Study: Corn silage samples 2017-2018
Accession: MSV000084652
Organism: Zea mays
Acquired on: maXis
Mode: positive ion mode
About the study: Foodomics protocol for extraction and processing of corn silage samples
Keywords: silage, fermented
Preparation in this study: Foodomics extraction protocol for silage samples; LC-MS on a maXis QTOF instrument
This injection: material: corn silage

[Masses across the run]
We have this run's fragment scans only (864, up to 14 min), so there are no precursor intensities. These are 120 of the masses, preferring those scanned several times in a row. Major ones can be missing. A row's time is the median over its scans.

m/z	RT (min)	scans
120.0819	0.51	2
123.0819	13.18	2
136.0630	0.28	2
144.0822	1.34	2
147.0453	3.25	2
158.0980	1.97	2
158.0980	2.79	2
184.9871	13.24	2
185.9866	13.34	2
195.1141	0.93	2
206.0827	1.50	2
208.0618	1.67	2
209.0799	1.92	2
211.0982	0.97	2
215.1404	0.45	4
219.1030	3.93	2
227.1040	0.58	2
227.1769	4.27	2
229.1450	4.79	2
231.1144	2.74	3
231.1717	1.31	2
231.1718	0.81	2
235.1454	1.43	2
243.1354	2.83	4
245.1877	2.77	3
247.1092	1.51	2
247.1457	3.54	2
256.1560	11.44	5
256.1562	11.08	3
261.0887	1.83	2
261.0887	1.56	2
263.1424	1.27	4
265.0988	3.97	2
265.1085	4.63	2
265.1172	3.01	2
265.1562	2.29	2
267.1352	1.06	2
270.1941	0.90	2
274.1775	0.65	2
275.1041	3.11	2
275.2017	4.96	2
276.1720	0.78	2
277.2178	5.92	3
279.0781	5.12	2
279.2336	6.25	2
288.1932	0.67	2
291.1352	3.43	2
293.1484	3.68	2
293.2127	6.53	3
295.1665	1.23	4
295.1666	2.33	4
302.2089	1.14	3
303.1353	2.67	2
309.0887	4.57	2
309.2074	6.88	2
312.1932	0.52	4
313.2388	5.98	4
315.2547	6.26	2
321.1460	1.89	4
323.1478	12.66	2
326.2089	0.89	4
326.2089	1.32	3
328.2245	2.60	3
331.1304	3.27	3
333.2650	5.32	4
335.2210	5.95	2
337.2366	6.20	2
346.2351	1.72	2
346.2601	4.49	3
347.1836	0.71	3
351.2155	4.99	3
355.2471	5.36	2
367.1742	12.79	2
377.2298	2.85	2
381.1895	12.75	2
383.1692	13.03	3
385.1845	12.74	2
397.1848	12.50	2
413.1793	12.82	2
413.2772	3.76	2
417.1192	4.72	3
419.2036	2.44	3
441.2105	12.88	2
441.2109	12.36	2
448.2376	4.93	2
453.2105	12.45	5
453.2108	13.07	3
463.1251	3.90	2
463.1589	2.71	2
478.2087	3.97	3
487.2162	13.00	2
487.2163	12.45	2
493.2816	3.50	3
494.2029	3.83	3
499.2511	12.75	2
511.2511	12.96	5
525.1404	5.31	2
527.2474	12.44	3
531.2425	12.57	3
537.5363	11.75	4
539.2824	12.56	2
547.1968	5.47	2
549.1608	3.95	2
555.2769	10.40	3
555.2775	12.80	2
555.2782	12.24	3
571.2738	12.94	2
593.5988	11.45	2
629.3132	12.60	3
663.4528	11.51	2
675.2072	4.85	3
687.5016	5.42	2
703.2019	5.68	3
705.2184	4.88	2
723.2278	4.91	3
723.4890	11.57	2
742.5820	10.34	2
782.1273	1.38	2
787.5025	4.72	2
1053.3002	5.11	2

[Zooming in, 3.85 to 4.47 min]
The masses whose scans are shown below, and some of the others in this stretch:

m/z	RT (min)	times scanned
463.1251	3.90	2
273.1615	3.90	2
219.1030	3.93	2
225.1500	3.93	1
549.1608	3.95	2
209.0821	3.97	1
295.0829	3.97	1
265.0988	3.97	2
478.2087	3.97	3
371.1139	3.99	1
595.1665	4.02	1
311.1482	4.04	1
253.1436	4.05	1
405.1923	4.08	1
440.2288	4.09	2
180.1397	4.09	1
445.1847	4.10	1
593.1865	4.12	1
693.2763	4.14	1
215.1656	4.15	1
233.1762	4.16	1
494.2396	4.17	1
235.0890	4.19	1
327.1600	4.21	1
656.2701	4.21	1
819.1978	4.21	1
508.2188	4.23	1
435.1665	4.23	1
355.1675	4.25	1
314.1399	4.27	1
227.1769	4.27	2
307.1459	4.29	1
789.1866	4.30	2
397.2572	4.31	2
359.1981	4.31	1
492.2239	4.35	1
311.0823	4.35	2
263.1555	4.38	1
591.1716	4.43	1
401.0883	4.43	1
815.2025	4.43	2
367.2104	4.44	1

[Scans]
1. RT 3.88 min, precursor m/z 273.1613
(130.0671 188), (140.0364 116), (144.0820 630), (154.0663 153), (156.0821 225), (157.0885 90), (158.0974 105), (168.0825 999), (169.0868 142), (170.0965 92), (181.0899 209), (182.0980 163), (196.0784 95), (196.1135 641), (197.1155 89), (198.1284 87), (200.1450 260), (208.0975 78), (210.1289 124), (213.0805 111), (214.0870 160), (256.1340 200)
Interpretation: Likely formula C16H20N2O2 ([M+H]+, ion C16H21N2O2+). (p = 0.99).
Annotated peaks:
- 256.1340 = C16H18NO2+
- 214.0870 = C13H12NO2+
- 213.0805 = C13H11NO2+•
- 210.1289 = C15H16N+
- 200.1450 = C14H18N+
- 198.1284 = C14H16N+
- 196.1135 = C14H14N+
- 196.0784 = C13H10NO+
- 182.0980 = C13H12N+
- 181.0899 = C13H11N+•
- 168.0825 = C12H10N+
- 158.0974 = C11H12N+
- 156.0821 = C11H10N+
- 154.0663 = C11H8N+
- 144.0820 = C10H10N+
- 130.0671 = C9H8N+
Candidates for C16H20N2O2 [M+H]+, with the chance of each:
- 25% CC(C)CC1NC(C(=O)O)Cc2c1[nH]c1ccccc21
- 6% CCCCC1NC(C(=O)O)Cc2c1[nH]c1ccccc21
- 4% CC(C)=CCc1[nH]c2ccccc2c1CC(N)C(=O)O
- 65% not listed

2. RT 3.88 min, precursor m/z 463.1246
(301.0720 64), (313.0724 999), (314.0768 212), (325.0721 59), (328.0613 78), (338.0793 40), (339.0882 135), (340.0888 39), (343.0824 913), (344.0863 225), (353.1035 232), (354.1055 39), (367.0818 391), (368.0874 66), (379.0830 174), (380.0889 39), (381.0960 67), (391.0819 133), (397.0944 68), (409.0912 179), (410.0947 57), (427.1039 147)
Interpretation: Ion formula C22H23O11+; adduct and structure open. (p = 1.00).
Annotated peaks:
- 427.1039 = C22H19O9+
- 397.0944 = C21H17O8+
- 391.0819 = C22H15O7+
- 379.0830 = C21H15O7+
- 353.1035 = C20H17O6+
- 343.0824 = C18H15O7+
- 339.0882 = C19H15O6+
- 325.0721 = C18H13O6+
- 313.0724 = C17H13O6+
- 301.0720 = C16H13O6+

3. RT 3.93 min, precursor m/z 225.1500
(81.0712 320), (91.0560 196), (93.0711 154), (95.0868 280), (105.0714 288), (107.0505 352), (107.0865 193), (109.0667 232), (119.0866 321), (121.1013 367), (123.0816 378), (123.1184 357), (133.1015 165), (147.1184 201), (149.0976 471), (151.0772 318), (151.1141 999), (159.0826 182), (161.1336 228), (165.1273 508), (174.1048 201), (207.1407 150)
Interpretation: Likely formula C13H20O3 ([M+H]+, ion C13H21O3+). (p = 0.88).
Annotated peaks:
- 207.1407 = C13H19O2+
- 174.1048 = C12H14O+•
- 161.1336 = C12H17+
- 159.0826 = C11H11O+
- 151.1141 = C10H15O+
- 151.0772 = C9H11O2+
- 149.0976 = C10H13O+
- 147.1184 = C11H15+
- 133.1015 = C10H13+
- 123.1184 = C9H15+
- 123.0816 = C8H11O+
- 121.1013 = C9H13+
- 119.0866 = C9H11+
- 109.0667 = C7H9O+
- 107.0865 = C8H11+
- 107.0505 = C7H7O+
- 105.0714 = C8H9+
- 95.0868 = C7H11+
- 93.0711 = C7H9+
- 91.0560 = C7H7+
- 81.0712 = C6H9+

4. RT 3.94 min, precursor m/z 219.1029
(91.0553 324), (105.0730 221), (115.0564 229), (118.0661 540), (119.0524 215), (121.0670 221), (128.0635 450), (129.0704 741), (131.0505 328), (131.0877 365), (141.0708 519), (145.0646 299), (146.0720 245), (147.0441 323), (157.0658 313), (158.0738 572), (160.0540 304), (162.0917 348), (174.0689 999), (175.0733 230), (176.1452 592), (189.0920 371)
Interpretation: Ion formula C13H15O3+; adduct and structure open. (p = 1.00).
Annotated peaks:
- 189.0920 = C12H13O2+
- 174.0689 = C11H10O2+•
- 160.0540 = C10H8O2+•
- 158.0738 = C11H10O+•
- 157.0658 = C11H9O+
- 141.0708 = C11H9+
- 131.0877 = C10H11+
- 131.0505 = C9H7O+
- 129.0704 = C10H9+
- 128.0635 = C10H8+•
- 121.0670 = C8H9O+
- 91.0553 = C7H7+
Candidates for C13H16O4 [M+H-H2O]+, with the chance of each:
- 23% COc1cc(C2OCC3COCC32)ccc1O
- 9% COc1ccc(C2OCC3COCC32)cc1O
- 4% COc1cc(C23COCC2COC3)ccc1O
- 64% not listed

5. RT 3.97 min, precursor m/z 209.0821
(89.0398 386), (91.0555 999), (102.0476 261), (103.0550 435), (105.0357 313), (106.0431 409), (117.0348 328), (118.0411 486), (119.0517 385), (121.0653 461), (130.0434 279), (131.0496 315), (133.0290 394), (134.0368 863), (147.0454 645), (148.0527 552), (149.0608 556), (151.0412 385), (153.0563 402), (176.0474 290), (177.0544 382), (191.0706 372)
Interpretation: Ion formula C11H13O4+; adduct and structure open. (p = 1.00).
Annotated peaks:
- 191.0706 = C11H11O3+
- 176.0474 = C10H8O3+•
- 153.0563 = C8H9O3+
- 151.0412 = C8H7O3+
- 149.0608 = C9H9O2+
- 148.0527 = C9H8O2+•
- 147.0454 = C9H7O2+
- 134.0368 = C8H6O2+•
- 133.0290 = C8H5O2+
- 131.0496 = C9H7O+
- 130.0434 = C9H6O+•
- 121.0653 = C8H9O+
- 117.0348 = C8H5O+
- 106.0431 = C7H6O+•
- 103.0550 = C8H7+
- 102.0476 = C8H6+•
- 91.0555 = C7H7+
- 89.0398 = C7H5+

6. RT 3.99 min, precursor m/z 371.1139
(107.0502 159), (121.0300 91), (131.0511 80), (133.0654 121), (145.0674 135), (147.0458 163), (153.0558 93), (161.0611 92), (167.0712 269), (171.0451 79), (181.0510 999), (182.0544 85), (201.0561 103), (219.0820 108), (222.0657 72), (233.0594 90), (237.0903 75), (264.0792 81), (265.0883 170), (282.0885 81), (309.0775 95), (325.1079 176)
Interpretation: Likely formula C20H18O7 ([M+H]+, ion C20H19O7+). (p = 0.72).
Annotated peaks:
- 325.1079 = C19H17O5+
- 309.0775 = C18H13O5+
- 265.0883 = C17H13O3+
- 219.0820 = C16H11O+
- 201.0561 = C12H9O3+
- 181.0510 = C9H9O4+
- 171.0451 = C11H7O2+
- 167.0712 = C9H11O3+
- 161.0611 = C10H9O2+
- 153.0558 = C8H9O3+
- 147.0458 = C9H7O2+
- 133.0654 = C9H9O+
- 131.0511 = C9H7O+
- 121.0300 = C7H5O2+
- 107.0502 = C7H7O+

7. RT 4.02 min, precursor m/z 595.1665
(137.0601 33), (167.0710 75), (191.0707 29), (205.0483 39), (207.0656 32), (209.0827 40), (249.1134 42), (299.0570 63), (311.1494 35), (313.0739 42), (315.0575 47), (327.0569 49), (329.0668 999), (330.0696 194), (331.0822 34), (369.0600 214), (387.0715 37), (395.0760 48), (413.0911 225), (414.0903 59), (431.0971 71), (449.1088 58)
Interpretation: Tentative composition C27H31O15+. (p = 0.54). Class: Flavonoids.
Annotated peaks:
- 449.1088 = C21H21O11+
- 413.0911 = C21H17O9+
- 329.0668 = C17H13O7+
- 327.0569 = C10H15O12+
- 315.0575 = C9H15O12+
- 313.0739 = C17H13O6+
- 299.0570 = C16H11O6+
- 249.1134 = C14H17O4+
- 167.0710 = C9H11O3+

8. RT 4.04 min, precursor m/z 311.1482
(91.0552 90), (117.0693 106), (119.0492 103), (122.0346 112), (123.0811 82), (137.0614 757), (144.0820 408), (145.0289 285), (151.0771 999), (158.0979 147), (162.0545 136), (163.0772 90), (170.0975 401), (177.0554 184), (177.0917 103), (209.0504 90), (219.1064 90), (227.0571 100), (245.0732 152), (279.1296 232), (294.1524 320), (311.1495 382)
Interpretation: Small ions: 170.0975 C12H12N+, 158.0979 C11H12N+, 144.0820 C10H10N+, 91.0552 C7H7+. Formula: undetermined. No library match.

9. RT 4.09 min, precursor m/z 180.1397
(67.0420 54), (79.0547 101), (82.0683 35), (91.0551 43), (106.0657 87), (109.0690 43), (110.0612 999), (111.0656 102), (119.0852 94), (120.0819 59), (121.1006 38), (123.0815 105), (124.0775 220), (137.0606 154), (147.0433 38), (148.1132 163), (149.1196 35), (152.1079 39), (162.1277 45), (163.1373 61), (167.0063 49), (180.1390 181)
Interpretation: Tentative composition C11H18NO+. (p = 0.85).
Annotated peaks:
- 180.1390 = C11H18NO+ (precursor)
- 148.1132 = C10H14N+
- 124.0775 = C7H10NO+
- 123.0815 = C8H11O+
- 120.0819 = C8H10N+
- 110.0612 = C6H8NO+
- 106.0657 = C7H8N+
- 91.0551 = C7H7+
- 79.0547 = C6H7+

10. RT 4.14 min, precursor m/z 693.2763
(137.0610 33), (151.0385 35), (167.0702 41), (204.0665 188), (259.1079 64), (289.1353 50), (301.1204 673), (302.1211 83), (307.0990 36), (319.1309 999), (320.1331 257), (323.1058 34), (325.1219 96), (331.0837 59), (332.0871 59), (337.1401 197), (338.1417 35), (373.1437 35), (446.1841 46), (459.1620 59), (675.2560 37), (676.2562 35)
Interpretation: Likely formula C35H40N4O11 ([M+H]+, ion C35H41N4O11+). (p = 0.77).
Annotated peaks:
- 446.1841 = C23H28NO8+
- 325.1219 = C18H17N2O4+
- 319.1309 = C16H19N2O5+
- 301.1204 = C16H17N2O4+
- 289.1353 = C19H17N2O+
- 204.0665 = C11H10NO3+
Candidates for C35H40N4O11 [M+H]+, with the chance of each:
- 5% COC(=O)C1C(=O)c2c([nH]c(Cc3[nH]c(C=O)c(C)c3CCO)c2C)C1c1[nH]c(C=C2NC(=O)C(C(O)C(O)O)=C2C)c(C)c1CCC(=O)O (in silico)
- 5% COC(=O)C1C(=O)c2c([nH]c(Cc3[nH]c(C=O)c(C)c3CCO)c2C)C1c1[nH]c(C=C2NC(=O)C(C(O)CO)=C2CO)c(C)c1CCC(=O)O (in silico)
- 90% not listed

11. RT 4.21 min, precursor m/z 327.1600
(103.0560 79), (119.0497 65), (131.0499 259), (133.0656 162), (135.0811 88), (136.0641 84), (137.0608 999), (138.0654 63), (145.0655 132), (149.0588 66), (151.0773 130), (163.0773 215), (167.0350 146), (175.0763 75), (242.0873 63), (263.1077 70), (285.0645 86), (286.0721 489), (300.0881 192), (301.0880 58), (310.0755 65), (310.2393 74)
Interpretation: Ion formula C20H23O4+; adduct and structure open. (p = 0.99).
Annotated peaks:
- 263.1077 = C18H15O2+
- 175.0763 = C11H11O2+
- 167.0350 = C8H7O4+
- 163.0773 = C10H11O2+
- 151.0773 = C9H11O2+
- 145.0655 = C10H9O+
- 137.0608 = C8H9O2+
- 135.0811 = C9H11O+
- 133.0656 = C9H9O+
- 131.0499 = C9H7O+
- 119.0497 = C8H7O+
- 103.0560 = C8H7+
Candidates for C20H26O6 [M+H-2H2O]+, with the chance of each:
- 28% Secoisolariciresinol, COc1cc(CC(CO)C(CO)Cc2ccc(O)c(OC)c2)ccc1O
- 72% not listed

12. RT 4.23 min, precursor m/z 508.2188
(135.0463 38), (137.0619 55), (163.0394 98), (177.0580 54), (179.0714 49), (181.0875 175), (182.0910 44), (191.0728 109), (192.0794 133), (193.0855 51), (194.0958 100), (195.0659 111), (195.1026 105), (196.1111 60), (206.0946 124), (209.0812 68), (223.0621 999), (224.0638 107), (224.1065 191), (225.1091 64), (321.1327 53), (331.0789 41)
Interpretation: Likely formula C25H30O10 ([M+NH4]+, ion C25H34NO10+). (p = 0.95).
Annotated peaks:
- 224.1065 = C12H16O4+•
- 223.0621 = C11H11O5+
- 209.0812 = C11H13O4+
- 206.0946 = C12H14O3+•
- 195.1026 = C11H15O3+
- 195.0659 = C10H11O4+
- 192.0794 = C11H12O3+•
- 191.0728 = C11H11O3+
- 181.0875 = C10H13O3+
- 179.0714 = C10H11O3+
- 163.0394 = C9H7O3+
- 137.0619 = C8H9O2+

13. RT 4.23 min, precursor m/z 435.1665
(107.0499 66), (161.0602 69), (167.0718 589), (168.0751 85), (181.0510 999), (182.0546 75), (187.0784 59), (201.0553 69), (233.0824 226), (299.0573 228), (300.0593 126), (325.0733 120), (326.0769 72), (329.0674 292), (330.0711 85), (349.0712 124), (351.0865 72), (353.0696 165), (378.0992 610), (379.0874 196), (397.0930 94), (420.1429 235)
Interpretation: Likely formula C22H26O9 ([M+H]+, ion C22H27O9+). (p = 0.97).
Annotated peaks:
- 420.1429 = C21H24O9+•
- 378.0992 = C18H18O9+•
- 233.0824 = C13H13O4+
- 201.0553 = C12H9O3+
- 181.0510 = C9H9O4+
- 167.0718 = C9H11O3+
- 161.0602 = C10H9O2+
- 107.0499 = C7H7O+
Candidates for C22H26O9 [M+H]+, with the chance of each:
- 36% Ciwujiatone, COc1cc(C(=O)C2COC(c3cc(OC)c(O)c(OC)c3)C2CO)cc(OC)c1O
- 64% not listed

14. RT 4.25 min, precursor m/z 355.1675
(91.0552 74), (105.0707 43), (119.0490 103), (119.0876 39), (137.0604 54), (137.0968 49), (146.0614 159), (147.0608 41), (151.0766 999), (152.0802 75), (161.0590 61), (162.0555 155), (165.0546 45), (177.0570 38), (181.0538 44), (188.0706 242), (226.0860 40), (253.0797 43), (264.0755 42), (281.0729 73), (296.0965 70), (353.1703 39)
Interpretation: Likely formula C20H22N2O4 ([M+H]+, ion C20H23N2O4+). (p = 0.91).
Annotated peaks:
- 162.0555 = C9H8NO2+
- 151.0766 = C9H11O2+
- 146.0614 = C9H8NO+
- 137.0968 = C9H13O+
- 137.0604 = C8H9O2+
- 105.0707 = C8H9+
- 91.0552 = C7H7+
Candidates, with the chance of each:
- 9% Medroxalol, CC(CCc1ccc2c(c1)OCO2)NCC(O)c1ccc(O)c(C(N)=O)c1 as [M+H-H2O]+
- 8% COc1ccc(CNC(Cc2c[nH]c3ccccc23)C(=O)O)cc1OC as [M+H]+
- 5% COc1cc(CCNC(Cc2c[nH]c3ccccc23)C(=O)O)ccc1O as [M+H]+
- 78% not listed

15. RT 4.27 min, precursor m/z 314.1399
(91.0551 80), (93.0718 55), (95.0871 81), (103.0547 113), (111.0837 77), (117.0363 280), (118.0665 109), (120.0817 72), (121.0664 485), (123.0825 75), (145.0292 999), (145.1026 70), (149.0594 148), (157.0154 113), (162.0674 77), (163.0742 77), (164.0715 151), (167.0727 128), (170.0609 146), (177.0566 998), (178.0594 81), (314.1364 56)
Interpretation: Formula C18H19NO4, ion [M+H]+. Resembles feruloyltyramine (COc1cc(C=CC(=O)NCCc2ccc(O)cc2)ccc1O) but not peak for peak; possibly an isomer.
Annotated peaks:
- 177.0566 = C10H9O3+
- 145.0292 = C9H5O2+
- 121.0664 = C8H9O+
- 103.0547 = C8H7+
- 93.0718 = C7H9+
- 91.0551 = C7H7+

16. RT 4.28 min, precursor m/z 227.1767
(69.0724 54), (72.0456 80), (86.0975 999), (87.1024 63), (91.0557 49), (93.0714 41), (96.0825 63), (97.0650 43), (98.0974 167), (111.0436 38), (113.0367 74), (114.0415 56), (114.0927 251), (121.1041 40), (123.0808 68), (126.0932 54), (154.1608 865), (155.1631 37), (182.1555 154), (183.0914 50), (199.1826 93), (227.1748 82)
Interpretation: Ion formula C12H23N2O2+; adduct and structure open. (p = 1.00). Class: Carboxylic acids and derivatives.
Annotated peaks:
- 227.1748 = C12H23N2O2+ (precursor)
- 199.1826 = C11H23N2O+
- 182.1555 = C11H20NO+
- 154.1608 = C10H20N+
- 126.0932 = C7H12NO+
- 123.0808 = C8H11O+
- 114.0927 = C6H12NO+
- 98.0974 = C6H12N+
- 97.0650 = C6H9O+
- 96.0825 = C6H10N+
- 93.0714 = C7H9+
- 91.0557 = C7H7+
- 86.0975 = C5H12N+
- 72.0456 = C3H6NO+

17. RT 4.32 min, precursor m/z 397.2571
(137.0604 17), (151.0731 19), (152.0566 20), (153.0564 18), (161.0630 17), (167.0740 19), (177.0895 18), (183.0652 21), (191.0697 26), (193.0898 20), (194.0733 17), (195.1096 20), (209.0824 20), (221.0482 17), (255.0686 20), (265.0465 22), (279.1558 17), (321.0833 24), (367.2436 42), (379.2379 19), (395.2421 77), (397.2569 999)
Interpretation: Small ions: 153.0564 C8H9O3+. Formula: undetermined. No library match.

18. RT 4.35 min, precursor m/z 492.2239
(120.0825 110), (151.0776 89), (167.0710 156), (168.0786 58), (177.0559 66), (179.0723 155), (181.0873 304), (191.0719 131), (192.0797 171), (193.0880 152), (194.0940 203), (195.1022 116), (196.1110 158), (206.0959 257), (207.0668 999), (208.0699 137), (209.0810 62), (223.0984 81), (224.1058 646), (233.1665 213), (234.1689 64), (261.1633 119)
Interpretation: Likely formula C25H30O9 ([M+NH4]+, ion C25H34NO9+). (p = 0.95).
Annotated peaks:
- 224.1058 = C12H16O4+•
- 223.0984 = C12H15O4+
- 207.0668 = C11H11O4+
- 206.0959 = C12H14O3+•
- 196.1110 = C11H16O3+•
- 195.1022 = C11H15O3+
- 193.0880 = C11H13O3+
- 192.0797 = C11H12O3+•
- 191.0719 = C11H11O3+
- 181.0873 = C10H13O3+
- 179.0723 = C10H11O3+
- 177.0559 = C10H9O3+
- 167.0710 = C9H11O3+
- 151.0776 = C9H11O2+
Candidates for C25H30O9 [M+NH4]+, with the chance of each:
- 19% COc1cc(C(OC(C)=O)C(C)Oc2c(OC)cc(C=CC=O)cc2OC)cc(OC)c1OC (in silico)
- 81% not listed

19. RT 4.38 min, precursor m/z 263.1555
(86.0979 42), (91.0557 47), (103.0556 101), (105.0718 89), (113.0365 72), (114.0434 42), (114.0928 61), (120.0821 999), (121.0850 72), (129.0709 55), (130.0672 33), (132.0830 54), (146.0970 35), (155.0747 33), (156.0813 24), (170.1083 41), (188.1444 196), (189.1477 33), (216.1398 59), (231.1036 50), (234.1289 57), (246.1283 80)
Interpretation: Likely formula C18H18N2 ([M+H]+, ion C18H19N2+). (p = 0.80).
Annotated peaks:
- 246.1283 = C18H16N+
- 234.1289 = C17H16N+
- 132.0830 = C9H10N+
- 129.0709 = C10H9+
- 120.0821 = C8H10N+
- 105.0718 = C8H9+
- 103.0556 = C8H7+
- 91.0557 = C7H7+
- 86.0979 = C5H12N+

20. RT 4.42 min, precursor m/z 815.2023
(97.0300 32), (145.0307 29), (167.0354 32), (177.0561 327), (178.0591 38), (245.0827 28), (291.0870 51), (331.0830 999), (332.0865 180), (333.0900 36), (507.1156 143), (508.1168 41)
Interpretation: [M+H]+ of C38H38O20: COc1cc(-c2cc(=O)c3c(O)cc(OC4OC(C(=O)O)C(O)C(O)C4OC4OC(COC(=O)C=Cc5ccc(O)cc5)C(O)C(O)C4O)cc3o2)cc(OC)c1O, or an isomer much like it. (p = 0.92).
Annotated peaks:
- 507.1156 = C23H23O13+
- 331.0830 = C17H15O7+
- 291.0870 = C15H15O6+
- 177.0561 = C10H9O3+

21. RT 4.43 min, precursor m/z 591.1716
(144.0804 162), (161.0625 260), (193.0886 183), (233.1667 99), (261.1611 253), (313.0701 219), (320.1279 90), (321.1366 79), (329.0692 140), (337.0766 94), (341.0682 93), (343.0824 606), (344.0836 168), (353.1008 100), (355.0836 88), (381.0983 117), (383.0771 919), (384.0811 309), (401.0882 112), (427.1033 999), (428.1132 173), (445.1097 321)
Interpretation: Likely formula C28H30O14 ([M+H]+, ion C28H31O14+). A better scan would help confirm this. (p = 0.76).
Annotated peaks:
- 428.1132 = C22H20O9+•
- 427.1033 = C22H19O9+
- 401.0882 = C20H17O9+
- 383.0771 = C20H15O8+
- 381.0983 = C21H17O7+
- 355.0836 = C19H15O7+
- 343.0824 = C18H15O7+
- 341.0682 = C18H13O7+
- 329.0692 = C17H13O7+
- 321.1366 = C17H21O6+
- 193.0886 = C11H13O3+
Candidates for C28H30O14 [M+H]+, with the chance of each:
- 10% COc1cc(-c2cc(=O)c3c(O)c(C4OC(C)C(O)C(=O)C4OC4OC(C)C(O)C(O)C4O)c(O)cc3o2)ccc1O (in silico)
- 90% not listed

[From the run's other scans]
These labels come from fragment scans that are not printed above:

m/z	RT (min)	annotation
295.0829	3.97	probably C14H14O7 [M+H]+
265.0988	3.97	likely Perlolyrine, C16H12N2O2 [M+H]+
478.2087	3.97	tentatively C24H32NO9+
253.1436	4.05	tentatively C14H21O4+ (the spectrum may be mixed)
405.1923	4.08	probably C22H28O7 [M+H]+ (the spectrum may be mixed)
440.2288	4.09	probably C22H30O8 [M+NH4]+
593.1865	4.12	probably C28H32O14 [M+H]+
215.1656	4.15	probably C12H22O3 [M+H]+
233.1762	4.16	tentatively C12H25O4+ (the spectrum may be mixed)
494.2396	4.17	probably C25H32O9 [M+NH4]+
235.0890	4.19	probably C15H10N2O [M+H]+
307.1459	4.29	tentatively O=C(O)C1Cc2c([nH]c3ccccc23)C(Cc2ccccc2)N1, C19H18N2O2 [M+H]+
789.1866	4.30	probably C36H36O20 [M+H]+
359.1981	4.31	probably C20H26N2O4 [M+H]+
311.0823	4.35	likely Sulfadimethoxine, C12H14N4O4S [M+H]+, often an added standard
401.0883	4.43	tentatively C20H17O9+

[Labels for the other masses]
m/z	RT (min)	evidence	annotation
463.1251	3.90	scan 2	C22H23O11+
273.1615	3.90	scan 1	probably C16H20N2O2 [M+H]+
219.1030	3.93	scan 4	C13H15O3+
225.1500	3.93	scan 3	probably C13H20O3 [M+H]+
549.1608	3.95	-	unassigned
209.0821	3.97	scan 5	C11H13O4+
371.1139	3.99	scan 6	probably C20H18O7 [M+H]+
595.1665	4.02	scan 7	tentatively C27H31O15+
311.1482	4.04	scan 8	unassigned
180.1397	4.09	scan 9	tentatively C11H18NO+
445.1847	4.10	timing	probably [M+Na]+ of the molecule that gives 440.2288 (C22H30O8)
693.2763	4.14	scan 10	probably C35H40N4O11 [M+H]+
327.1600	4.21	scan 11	C20H23O4+
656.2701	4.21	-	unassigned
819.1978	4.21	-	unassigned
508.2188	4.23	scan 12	probably C25H30O10 [M+NH4]+
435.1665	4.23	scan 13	probably C22H26O9 [M+H]+
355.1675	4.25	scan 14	probably C20H22N2O4 [M+H]+
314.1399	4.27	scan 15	tentatively feruloyltyramine or an isomer, C18H19NO4 [M+H]+
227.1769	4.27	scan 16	C12H23N2O2+
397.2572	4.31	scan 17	unassigned
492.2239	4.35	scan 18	probably C25H30O9 [M+NH4]+
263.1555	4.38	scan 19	probably C18H18N2 [M+H]+
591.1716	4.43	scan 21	probably C28H30O14 [M+H]+
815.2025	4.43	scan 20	COc1cc(-c2cc(=O)c3c(O)cc(OC4OC(C(=O)O)C(O)C(O)C4OC4OC(COC(=O)C=Cc5ccc(O)cc5)C(O)C(O)C4O)cc3o2)cc(OC)c1O or an isomer, C38H38O20 [M+H]+
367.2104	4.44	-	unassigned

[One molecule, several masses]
- At 4.09 min, 2 masses probably come from one molecule, C22H30O8: 440.2288 [M+NH4]+ and 445.1847 [M+Na]+.